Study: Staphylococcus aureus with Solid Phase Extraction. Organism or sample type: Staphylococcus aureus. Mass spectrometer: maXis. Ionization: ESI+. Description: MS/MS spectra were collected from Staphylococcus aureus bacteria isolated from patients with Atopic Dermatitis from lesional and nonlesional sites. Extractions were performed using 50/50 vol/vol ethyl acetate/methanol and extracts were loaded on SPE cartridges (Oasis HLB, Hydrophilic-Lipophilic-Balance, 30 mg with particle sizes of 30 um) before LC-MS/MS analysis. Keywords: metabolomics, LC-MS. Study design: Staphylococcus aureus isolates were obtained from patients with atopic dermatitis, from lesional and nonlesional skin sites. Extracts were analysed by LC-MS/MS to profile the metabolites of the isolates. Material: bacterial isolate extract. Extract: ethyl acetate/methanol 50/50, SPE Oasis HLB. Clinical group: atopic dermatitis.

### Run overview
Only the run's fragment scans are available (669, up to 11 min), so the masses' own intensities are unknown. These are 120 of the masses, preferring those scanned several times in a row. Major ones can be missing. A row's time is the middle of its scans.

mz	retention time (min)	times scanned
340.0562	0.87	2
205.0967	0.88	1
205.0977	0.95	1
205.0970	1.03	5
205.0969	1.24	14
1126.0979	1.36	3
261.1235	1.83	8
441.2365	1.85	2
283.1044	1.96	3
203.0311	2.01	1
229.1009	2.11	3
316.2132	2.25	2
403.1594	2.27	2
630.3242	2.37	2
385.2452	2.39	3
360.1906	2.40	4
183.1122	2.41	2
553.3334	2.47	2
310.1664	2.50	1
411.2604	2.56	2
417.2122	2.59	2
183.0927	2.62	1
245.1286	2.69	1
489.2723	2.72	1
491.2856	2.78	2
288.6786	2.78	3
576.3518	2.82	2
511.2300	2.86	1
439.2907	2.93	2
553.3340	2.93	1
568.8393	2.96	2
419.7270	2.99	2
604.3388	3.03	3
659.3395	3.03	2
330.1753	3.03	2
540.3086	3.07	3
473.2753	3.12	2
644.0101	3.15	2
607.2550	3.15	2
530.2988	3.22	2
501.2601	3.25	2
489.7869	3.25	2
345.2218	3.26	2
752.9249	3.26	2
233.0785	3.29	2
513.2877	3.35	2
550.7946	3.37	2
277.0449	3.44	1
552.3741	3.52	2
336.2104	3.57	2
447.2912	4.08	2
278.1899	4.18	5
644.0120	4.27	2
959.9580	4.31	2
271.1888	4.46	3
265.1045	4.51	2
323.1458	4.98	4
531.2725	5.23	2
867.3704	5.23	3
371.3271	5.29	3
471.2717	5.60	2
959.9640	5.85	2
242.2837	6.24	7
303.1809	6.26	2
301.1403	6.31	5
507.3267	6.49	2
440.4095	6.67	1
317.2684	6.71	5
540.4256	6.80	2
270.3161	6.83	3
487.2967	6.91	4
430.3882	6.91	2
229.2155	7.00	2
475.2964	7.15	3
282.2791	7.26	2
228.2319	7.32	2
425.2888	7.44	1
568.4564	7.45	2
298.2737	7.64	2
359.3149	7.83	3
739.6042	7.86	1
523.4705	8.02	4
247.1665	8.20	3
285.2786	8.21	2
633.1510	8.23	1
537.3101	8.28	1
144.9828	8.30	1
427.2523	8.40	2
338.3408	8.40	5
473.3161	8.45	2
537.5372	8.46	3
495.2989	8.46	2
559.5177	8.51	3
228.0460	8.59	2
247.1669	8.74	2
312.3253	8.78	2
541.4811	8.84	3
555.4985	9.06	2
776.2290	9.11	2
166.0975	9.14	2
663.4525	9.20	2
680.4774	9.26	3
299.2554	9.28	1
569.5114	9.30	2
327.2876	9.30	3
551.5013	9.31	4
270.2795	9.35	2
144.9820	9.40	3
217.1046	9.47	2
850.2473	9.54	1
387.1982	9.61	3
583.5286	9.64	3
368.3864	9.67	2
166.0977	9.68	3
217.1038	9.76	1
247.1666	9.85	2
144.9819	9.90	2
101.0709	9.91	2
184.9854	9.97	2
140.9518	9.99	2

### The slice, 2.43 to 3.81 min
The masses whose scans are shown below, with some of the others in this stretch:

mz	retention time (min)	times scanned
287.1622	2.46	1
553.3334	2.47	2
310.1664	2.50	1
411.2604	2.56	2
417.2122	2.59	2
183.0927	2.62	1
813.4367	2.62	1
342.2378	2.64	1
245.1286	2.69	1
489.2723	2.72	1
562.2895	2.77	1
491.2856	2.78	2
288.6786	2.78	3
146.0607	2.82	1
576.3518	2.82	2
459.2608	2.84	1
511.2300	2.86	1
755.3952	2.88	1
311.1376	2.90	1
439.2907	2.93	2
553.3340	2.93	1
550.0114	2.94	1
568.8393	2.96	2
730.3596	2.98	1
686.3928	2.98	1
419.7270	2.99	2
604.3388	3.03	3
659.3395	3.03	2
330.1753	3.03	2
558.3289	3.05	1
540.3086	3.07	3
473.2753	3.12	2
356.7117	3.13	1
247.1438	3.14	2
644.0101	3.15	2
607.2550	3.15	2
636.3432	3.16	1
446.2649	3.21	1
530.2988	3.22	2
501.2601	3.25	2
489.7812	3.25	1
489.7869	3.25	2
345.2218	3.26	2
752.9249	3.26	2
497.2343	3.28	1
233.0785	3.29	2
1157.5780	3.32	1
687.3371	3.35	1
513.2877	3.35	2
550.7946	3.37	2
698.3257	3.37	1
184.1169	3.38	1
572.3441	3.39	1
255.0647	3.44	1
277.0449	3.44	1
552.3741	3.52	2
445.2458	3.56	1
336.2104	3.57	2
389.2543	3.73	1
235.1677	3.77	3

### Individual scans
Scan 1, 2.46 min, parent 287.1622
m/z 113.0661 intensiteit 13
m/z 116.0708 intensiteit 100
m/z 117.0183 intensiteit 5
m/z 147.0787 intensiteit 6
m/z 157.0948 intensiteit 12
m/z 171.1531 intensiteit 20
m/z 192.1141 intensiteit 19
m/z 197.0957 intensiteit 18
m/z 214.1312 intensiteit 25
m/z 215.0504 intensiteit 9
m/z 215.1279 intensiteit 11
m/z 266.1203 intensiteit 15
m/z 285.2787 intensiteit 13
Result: Best ion formula, uncertain: C13H23N2O5+. This scan alone may not settle the call. Estimated probability 0.71.

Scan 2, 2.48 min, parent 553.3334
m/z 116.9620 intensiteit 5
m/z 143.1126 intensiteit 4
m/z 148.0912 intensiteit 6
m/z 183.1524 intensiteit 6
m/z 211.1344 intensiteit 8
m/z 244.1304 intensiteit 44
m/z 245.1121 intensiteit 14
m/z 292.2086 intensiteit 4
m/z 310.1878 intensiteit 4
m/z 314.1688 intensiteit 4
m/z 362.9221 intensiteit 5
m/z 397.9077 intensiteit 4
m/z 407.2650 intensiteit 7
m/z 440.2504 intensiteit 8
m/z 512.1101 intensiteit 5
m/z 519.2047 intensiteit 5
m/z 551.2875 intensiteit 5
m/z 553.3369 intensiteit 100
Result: C26H45N6O7+; most likely C26H44N6O7 as [M+H]+. No structure assigned. This scan alone may not settle the call. Estimated probability 0.70.
Chance of each structure for C26H44N6O7 [M+H]+:
CC(C)CC(N)C(=O)N1CCCC1C(=O)NC(C(=O)N1CCCC1C(=O)NC(CCC(N)=O)C(=O)O)C(C)C, p=0.24
other, p=0.76

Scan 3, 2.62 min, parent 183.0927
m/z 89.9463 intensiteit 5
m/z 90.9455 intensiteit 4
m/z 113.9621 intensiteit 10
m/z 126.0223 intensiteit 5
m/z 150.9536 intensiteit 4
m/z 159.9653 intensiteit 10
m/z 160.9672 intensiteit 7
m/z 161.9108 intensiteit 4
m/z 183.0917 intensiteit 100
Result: Reads as inorganic or metal-containing ion. This scan alone may not settle the call. Estimated probability 0.74.

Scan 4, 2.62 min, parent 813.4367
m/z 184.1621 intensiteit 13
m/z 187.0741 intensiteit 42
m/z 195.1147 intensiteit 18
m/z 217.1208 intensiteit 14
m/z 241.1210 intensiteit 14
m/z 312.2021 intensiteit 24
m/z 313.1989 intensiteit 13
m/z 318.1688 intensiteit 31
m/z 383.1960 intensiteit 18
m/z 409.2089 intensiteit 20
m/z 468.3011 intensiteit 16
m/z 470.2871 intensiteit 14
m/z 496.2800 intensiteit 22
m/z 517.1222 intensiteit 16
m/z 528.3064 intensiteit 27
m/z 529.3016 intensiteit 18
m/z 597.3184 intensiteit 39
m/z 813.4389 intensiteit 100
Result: Best ion formula, uncertain: C36H61N8O13+. This scan alone may not settle the call. Estimated probability 0.76.

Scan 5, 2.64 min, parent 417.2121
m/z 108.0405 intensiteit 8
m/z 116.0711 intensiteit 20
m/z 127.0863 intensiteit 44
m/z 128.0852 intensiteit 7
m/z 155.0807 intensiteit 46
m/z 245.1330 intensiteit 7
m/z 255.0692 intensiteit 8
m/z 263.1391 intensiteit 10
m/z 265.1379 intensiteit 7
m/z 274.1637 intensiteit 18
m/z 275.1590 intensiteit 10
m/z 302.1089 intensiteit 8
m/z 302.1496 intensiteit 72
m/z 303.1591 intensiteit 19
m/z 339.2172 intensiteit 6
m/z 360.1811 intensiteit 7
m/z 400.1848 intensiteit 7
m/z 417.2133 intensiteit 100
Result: Mass differences fit NH3 to 400.1848. Best ion formula, uncertain: C21H29N4O5+. Estimated probability 0.65.
Chance of each structure for C21H28N4O5 [M+H]+:
NCC(=O)N1CCCC1C(=O)NC(Cc1ccccc1)C(=O)N1CCCC1C(=O)O (in silico), p=0.08
NC(Cc1ccccc1)C(=O)N1CCCC1C(=O)NCC(=O)N1CCCC1C(=O)O, p=0.05
CC=C(NC(=O)C(C)N)C(=O)NC(Cc1ccccc1)C(=O)N1CCCC1C(=O)O (in silico), p=0.04
other, p=0.83

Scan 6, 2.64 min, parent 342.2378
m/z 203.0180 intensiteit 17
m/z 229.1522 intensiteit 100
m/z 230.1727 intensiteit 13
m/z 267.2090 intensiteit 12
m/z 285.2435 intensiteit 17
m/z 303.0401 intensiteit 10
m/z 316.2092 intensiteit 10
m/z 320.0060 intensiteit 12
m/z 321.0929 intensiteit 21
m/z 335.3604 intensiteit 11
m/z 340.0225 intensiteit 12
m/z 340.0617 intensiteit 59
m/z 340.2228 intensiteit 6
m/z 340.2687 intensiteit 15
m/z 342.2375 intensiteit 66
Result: Composition C17H32N3O4+; not identified further. This scan alone may not settle the call.

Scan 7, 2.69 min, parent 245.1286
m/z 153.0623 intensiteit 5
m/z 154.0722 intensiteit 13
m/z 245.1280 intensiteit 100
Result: C14H17N2O2+; most likely C14H16N2O2 as [M+H]+. No structure assigned. Estimated probability 0.73. Class: Carboxylic acids and derivatives. This scan alone may not settle the call.
Chance of each structure for C14H16N2O2 [M+H]+:
cyclo(L-Phe-D-Pro), O=C1NC(Cc2ccccc2)C(=O)N2CCCC12, p=0.32
other, p=0.68

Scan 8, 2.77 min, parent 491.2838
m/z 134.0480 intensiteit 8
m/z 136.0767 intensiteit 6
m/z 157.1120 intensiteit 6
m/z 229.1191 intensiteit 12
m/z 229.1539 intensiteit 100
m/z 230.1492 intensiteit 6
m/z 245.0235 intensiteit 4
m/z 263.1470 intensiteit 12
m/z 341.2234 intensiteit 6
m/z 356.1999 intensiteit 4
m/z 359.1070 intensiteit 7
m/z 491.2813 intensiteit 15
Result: C25H39N4O6+; most likely C25H38N4O6 as [M+H]+. No structure assigned. This scan alone may not settle the call. Estimated probability 0.92.
Chance of each structure for C25H38N4O6 [M+H]+:
tyrosyl-l-valyl-l-prolyl-l-leucine, CC(C)CC(NC(=O)C1CCCN1C(=O)C(NC(=O)C(N)Cc1ccc(O)cc1)C(C)C)C(=O)O, p=0.25
CCC(C)C(NC(=O)C1CCCN1C(=O)C(NC(=O)C(N)Cc1ccc(O)cc1)C(C)C)C(=O)O (in silico), p=0.06
other, p=0.69

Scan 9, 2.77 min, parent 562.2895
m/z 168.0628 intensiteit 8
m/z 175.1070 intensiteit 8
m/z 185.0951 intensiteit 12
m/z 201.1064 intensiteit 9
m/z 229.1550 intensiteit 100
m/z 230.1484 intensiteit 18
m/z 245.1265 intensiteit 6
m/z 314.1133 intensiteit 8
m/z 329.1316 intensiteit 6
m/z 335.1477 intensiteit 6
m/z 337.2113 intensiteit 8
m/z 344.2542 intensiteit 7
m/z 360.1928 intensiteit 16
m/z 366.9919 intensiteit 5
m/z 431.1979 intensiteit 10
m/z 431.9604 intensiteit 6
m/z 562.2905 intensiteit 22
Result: C24H44N5O8S+; most likely C24H43N5O8S as [M+H]+. No structure assigned. This scan alone may not settle the call. Estimated probability 0.85.

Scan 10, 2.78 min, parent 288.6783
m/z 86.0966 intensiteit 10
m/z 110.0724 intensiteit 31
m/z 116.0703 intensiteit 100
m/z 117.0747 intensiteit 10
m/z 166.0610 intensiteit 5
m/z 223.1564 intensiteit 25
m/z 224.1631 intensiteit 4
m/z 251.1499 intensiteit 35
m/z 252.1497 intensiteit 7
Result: Low-mass fragments fit 86.0966 C5H12N+.

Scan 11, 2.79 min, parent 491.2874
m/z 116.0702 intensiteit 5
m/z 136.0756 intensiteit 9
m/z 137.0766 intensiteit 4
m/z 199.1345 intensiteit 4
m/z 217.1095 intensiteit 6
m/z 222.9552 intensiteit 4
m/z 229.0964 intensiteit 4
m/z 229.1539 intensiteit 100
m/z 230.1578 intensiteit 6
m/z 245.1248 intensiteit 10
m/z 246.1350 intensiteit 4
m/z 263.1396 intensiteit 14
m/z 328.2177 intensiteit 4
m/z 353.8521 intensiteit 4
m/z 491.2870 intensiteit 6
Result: [M+H]+ of C25H38N4O6; a weak lead is tyrosyl-l-valyl-l-prolyl-l-leucine, CC(C)CC(NC(=O)C1CCCN1C(=O)C(NC(=O)C(N)Cc1ccc(O)cc1)C(C)C)C(=O)O or something close to it. Estimated probability 0.50.
Chance of each structure for C25H38N4O6 [M+H]+:
tyrosyl-l-valyl-l-prolyl-l-leucine, CC(C)CC(NC(=O)C1CCCN1C(=O)C(NC(=O)C(N)Cc1ccc(O)cc1)C(C)C)C(=O)O, p=0.28
CCC(C)C(NC(=O)C1CCCN1C(=O)C(NC(=O)C(N)Cc1ccc(O)cc1)C(C)C)C(=O)O (in silico), p=0.07
other, p=0.65

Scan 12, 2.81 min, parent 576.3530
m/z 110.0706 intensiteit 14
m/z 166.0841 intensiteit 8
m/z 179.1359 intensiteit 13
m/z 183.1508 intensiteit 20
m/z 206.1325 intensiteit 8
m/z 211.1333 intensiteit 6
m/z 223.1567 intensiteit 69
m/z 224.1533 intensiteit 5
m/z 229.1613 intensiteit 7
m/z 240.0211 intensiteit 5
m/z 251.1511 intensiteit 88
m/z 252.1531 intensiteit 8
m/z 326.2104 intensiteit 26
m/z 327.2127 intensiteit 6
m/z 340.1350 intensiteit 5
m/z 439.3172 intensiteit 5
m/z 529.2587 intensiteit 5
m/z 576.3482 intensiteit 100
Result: C28H46N7O6+; most likely C28H45N7O6 as [M+H]+. No structure assigned. Estimated probability 0.90. Class: Polypeptides. This scan alone may not settle the call.

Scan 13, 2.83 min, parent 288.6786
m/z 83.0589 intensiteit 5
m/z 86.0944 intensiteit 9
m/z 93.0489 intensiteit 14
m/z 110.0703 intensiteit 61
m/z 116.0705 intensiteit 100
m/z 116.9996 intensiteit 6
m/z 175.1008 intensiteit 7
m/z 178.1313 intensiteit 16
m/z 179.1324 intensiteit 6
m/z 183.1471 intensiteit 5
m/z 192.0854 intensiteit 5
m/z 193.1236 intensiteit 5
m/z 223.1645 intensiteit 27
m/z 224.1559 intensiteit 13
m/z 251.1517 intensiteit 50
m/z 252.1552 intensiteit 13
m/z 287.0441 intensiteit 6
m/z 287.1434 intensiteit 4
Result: Low-mass fragments fit 86.0944 C5H12N+.

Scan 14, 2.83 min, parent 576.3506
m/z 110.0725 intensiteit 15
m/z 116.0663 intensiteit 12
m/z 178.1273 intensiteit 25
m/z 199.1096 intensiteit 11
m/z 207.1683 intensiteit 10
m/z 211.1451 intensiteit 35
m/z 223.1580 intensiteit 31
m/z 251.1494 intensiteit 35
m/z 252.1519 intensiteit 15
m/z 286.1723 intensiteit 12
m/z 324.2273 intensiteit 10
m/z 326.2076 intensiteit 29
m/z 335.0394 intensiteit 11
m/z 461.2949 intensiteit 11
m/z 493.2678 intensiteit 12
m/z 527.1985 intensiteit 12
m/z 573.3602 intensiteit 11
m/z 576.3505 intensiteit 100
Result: Best ion formula, uncertain: C28H46N7O6+. Estimated probability 0.58.
Chance of each structure for C28H45N7O6 [M+H]+:
CC(C)CC(NC(=O)C1CCCN1C(=O)C(CC(C)C)NC(=O)C(N)Cc1cnc[nH]1)C(=O)N1CCCC1C(=O)O, p=0.29
other, p=0.71

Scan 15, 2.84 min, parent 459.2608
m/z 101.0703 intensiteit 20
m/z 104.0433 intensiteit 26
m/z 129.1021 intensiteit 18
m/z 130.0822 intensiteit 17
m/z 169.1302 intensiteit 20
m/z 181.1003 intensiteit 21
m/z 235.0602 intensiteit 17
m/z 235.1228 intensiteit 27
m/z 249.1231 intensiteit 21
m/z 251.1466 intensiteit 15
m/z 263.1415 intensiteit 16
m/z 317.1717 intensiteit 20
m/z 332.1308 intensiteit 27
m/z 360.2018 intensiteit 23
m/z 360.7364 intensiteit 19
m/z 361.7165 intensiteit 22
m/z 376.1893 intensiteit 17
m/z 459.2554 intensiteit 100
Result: Best ion formula, uncertain: C24H35N4O5+. This scan alone may not settle the call. Estimated probability 0.75.

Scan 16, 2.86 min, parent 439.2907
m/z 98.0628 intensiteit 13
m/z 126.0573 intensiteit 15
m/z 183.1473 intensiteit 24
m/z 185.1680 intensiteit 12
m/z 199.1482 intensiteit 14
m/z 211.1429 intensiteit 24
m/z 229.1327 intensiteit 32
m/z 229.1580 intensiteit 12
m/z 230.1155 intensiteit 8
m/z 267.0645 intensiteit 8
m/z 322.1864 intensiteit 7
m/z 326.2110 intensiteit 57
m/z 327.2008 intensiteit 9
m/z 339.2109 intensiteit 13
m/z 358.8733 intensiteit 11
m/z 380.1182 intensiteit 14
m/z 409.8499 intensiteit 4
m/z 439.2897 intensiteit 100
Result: Best ion formula, uncertain: C22H39N4O5+. Estimated probability 0.53.

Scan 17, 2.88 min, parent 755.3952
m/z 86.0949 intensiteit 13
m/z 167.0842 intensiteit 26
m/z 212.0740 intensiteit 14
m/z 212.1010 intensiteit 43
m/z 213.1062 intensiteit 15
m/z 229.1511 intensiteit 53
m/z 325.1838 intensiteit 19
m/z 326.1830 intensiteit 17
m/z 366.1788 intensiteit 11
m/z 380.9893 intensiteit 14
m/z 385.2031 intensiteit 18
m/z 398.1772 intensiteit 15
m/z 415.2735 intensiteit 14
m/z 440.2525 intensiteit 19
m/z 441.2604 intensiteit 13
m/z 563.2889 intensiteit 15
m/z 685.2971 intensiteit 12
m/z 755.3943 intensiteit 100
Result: C33H55N8O12+; most likely C33H54N8O12 as [M+H]+. No structure assigned. This scan alone may not settle the call. Estimated probability 0.80.

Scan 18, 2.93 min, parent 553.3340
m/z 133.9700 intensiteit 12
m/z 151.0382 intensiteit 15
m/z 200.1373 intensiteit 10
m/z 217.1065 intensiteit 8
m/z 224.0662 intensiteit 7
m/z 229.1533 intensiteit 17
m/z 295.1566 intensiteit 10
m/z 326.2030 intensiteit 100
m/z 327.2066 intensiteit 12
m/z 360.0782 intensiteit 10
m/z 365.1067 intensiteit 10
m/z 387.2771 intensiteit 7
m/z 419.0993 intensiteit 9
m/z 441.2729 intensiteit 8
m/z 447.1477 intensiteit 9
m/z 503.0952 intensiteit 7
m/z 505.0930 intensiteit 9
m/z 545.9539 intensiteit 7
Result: C26H45N6O7+; most likely C26H44N6O7 as [M+H]+. No structure assigned. Estimated probability 0.89. Class: Polypeptides. This scan alone may not settle the call.
Chance of each structure for C26H44N6O7 [M+H]+:
CCC(C)C(NC(=O)C(N)CC(N)=O)C(=O)N1CCCC1C(=O)N1CCCC1C(=O)NC(CC(C)C)C(=O)O, p=0.29
CCC(C)C(NC(=O)C1CCCN1C(=O)C1CCCN1C(=O)C(NC(=O)C(N)CC(N)=O)C(C)CC)C(=O)O (in silico), p=0.06
other, p=0.65

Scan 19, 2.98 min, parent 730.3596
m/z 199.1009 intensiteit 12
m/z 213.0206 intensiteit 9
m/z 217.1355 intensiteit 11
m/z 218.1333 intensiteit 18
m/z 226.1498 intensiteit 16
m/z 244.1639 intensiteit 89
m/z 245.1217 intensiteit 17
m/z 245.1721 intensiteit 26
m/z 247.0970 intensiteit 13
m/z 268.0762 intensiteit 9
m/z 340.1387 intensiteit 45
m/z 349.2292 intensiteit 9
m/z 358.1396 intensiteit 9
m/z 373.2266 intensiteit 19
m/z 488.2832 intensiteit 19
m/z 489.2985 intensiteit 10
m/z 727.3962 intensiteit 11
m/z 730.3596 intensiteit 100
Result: C35H52N7O8S+; most likely C35H51N7O8S as [M+H]+. No structure assigned. Estimated probability 0.91. Class: Polypeptides. This scan alone may not settle the call.
Chance of each structure for C35H51N7O8S [M+H]+:
CSCCC(NC(=O)C1CCC(=O)N1)C(=O)N1CCCC1C(=O)NC(Cc1ccccc1)C(=O)N1CCCC1C(=O)NC(CCCCN)C(=O)O (in silico), p=0.20
other, p=0.80

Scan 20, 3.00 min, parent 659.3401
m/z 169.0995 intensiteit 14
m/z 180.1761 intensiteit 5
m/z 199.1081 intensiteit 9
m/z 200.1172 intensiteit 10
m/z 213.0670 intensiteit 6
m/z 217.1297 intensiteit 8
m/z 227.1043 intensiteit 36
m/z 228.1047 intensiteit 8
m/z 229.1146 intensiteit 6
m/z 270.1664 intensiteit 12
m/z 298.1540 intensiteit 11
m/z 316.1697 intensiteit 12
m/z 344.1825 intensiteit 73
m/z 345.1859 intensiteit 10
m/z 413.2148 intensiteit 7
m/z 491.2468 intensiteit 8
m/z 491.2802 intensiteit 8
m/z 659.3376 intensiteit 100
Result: C32H47N6O9+; most likely C32H46N6O9 as [M+H]+. No structure assigned. Estimated probability 0.92. Class: Carboxylic acids and derivatives. This scan alone may not settle the call.
Chance of each structure for C32H46N6O9 [M+H]+:
CC(N)C(=O)N1CCCC1C(=O)NC(Cc1ccccc1)C(=O)N1CCCC1C(=O)NC(CCC(=O)O)C(=O)NC(C(=O)O)C(C)C (in silico), p=0.21
other, p=0.79

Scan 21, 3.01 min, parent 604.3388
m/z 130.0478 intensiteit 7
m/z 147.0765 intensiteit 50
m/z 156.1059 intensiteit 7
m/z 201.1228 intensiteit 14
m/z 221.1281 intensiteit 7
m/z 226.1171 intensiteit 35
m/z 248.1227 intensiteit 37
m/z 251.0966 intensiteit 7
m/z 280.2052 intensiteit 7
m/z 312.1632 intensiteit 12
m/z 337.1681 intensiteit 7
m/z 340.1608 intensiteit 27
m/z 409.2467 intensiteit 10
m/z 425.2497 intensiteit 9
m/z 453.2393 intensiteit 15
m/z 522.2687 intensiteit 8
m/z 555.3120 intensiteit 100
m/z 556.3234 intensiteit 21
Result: No confident match or formula.

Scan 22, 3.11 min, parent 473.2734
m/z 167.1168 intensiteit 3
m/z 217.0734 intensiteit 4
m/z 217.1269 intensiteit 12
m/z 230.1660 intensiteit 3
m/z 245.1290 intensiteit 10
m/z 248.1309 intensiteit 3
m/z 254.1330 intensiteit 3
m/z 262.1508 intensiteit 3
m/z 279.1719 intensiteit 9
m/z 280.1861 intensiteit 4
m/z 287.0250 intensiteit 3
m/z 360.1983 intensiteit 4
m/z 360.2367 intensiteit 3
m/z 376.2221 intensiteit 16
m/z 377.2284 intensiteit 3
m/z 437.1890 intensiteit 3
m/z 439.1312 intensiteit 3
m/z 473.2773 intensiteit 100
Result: C25H37N4O5+; most likely C25H36N4O5 as [M+H]+. No structure assigned. Estimated probability 0.92. Class: Polypeptides. This scan alone may not settle the call.

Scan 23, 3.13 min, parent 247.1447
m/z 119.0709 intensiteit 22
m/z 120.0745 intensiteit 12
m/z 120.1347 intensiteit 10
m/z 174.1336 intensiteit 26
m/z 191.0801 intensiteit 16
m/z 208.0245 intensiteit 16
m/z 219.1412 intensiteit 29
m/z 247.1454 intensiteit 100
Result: Mass differences fit C4H8 to 191.0801. Best ion formula, uncertain: C14H19N2O2+. This scan alone may not settle the call.

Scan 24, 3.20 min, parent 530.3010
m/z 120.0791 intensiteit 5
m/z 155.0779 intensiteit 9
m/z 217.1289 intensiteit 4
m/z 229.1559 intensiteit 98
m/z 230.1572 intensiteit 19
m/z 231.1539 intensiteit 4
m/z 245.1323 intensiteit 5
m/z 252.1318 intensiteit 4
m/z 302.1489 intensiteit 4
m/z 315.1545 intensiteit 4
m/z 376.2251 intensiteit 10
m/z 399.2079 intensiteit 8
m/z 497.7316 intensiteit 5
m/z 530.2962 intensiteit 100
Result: [M+H]+ of C27H39N5O6; a weak lead is CCC(C)C(NC(=O)C1CCCN1C(=O)CNC(=O)C1CCCN1C(=O)C(N)Cc1ccccc1)C(=O)O or something close to it. Estimated probability 0.52. Class: Polypeptides. This scan alone may not settle the call.
Chance of each structure for C27H39N5O6 [M+H]+:
CCC(C)C(NC(=O)C1CCCN1C(=O)CNC(=O)C1CCCN1C(=O)C(N)Cc1ccccc1)C(=O)O, p=0.29
CC(C)CC(NC(=O)C1CCCN1C(=O)CNC(=O)C1CCCN1C(=O)C(N)Cc1ccccc1)C(=O)O (in silico), p=0.07
CCC(C)C(NC(=O)C1CCCN1C(=O)C(Cc1ccccc1)NC(=O)C1CCCN1C(=O)CN)C(=O)O, p=0.03
other, p=0.61

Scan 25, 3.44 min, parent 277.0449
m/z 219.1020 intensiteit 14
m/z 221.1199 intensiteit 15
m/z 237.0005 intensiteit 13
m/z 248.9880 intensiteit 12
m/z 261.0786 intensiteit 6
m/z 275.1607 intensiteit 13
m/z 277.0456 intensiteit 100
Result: Best ion formula, uncertain: C15H10NaO4+. Another ion of the same compound would help confirm this.

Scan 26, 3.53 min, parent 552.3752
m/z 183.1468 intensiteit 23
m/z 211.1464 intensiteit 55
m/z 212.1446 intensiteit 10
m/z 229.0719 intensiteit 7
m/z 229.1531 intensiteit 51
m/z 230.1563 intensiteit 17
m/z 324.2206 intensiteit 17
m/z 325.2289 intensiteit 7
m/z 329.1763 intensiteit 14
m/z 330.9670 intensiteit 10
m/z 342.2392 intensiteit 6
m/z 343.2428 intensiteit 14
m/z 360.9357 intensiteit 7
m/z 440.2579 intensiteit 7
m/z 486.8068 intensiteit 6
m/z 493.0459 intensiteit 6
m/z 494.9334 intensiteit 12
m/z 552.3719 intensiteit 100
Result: C28H50N5O6+; most likely C28H49N5O6 as [M+H]+. No structure assigned. Estimated probability 0.88. Class: Carboxylic acids and derivatives. This scan alone may not settle the call.
Chance of each structure for C28H49N5O6 [M+H]+:
CCC(C)C(N)C(=O)N1CCCC1C(=O)NC(C(=O)N1CCCC1C(=O)NC(C(=O)O)C(C)CC)C(C)CC (in silico), p=0.13
CC(C)CC(N)C(=O)N1CCCC1C(=O)NC(CC(C)C)C(=O)N1CCCC1C(=O)NC(CC(C)C)C(=O)O, p=0.04
other, p=0.83

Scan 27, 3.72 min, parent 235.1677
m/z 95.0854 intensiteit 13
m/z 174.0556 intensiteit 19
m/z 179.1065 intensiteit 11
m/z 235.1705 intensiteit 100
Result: Mass differences fit C4H8 to 179.1065. Fragments: 179.1065 C11H15O2+, 95.0854 C7H11+. Best ion formula, uncertain: C15H23O2+. Estimated probability 0.52.

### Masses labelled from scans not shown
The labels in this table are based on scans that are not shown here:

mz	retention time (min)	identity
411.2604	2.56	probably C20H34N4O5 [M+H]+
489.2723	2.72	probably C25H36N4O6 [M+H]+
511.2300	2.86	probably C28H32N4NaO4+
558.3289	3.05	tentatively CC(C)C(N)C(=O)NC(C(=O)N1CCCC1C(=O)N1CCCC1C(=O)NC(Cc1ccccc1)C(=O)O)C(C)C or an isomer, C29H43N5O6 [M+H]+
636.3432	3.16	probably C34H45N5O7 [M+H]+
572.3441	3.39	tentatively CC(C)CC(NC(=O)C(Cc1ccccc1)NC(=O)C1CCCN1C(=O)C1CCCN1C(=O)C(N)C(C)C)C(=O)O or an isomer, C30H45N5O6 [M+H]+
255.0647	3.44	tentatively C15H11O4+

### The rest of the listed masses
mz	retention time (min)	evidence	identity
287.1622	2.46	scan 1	tentatively C13H23N2O5+
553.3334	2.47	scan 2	probably C26H44N6O7 [M+H]+
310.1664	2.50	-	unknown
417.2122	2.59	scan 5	tentatively C21H29N4O5+
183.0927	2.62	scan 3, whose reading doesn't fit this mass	unknown
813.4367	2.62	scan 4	tentatively C36H61N8O13+
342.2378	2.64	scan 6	probably C17H32N3O4+
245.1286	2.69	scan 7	probably C14H16N2O2 [M+H]+
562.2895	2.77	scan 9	probably C24H43N5O8S [M+H]+
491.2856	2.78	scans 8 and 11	tentatively tyrosyl-l-valyl-l-prolyl-l-leucine or an isomer, C25H38N4O6 [M+H]+
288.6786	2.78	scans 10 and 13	unknown
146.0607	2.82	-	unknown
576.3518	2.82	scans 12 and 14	probably C28H45N7O6 [M+H]+
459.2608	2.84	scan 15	tentatively C24H35N4O5+
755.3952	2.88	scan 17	probably C33H54N8O12 [M+H]+
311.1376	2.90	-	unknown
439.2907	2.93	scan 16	tentatively C22H39N4O5+
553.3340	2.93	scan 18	probably C26H44N6O7 [M+H]+
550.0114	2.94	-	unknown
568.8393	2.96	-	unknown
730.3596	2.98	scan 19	probably C35H51N7O8S [M+H]+
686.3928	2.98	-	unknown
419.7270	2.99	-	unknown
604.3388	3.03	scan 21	unknown
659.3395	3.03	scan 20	probably C32H46N6O9 [M+H]+
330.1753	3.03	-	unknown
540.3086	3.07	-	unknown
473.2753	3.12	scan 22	probably C25H36N4O5 [M+H]+
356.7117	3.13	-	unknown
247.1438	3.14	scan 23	tentatively C14H19N2O2+
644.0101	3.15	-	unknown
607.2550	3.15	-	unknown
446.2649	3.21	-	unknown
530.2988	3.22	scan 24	tentatively CCC(C)C(NC(=O)C1CCCN1C(=O)CNC(=O)C1CCCN1C(=O)C(N)Cc1ccccc1)C(=O)O or an isomer, C27H39N5O6 [M+H]+
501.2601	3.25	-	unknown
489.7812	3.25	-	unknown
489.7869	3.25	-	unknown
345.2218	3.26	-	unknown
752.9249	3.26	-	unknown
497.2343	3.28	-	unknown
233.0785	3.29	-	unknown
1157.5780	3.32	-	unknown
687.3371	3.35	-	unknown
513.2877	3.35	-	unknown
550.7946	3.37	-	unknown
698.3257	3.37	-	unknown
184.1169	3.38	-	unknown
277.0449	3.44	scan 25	tentatively C15H10NaO4+
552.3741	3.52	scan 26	probably C28H49N5O6 [M+H]+
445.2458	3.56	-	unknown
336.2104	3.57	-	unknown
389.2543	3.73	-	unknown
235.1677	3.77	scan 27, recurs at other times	tentatively C15H23O2+ (perhaps background, or a peak's tail)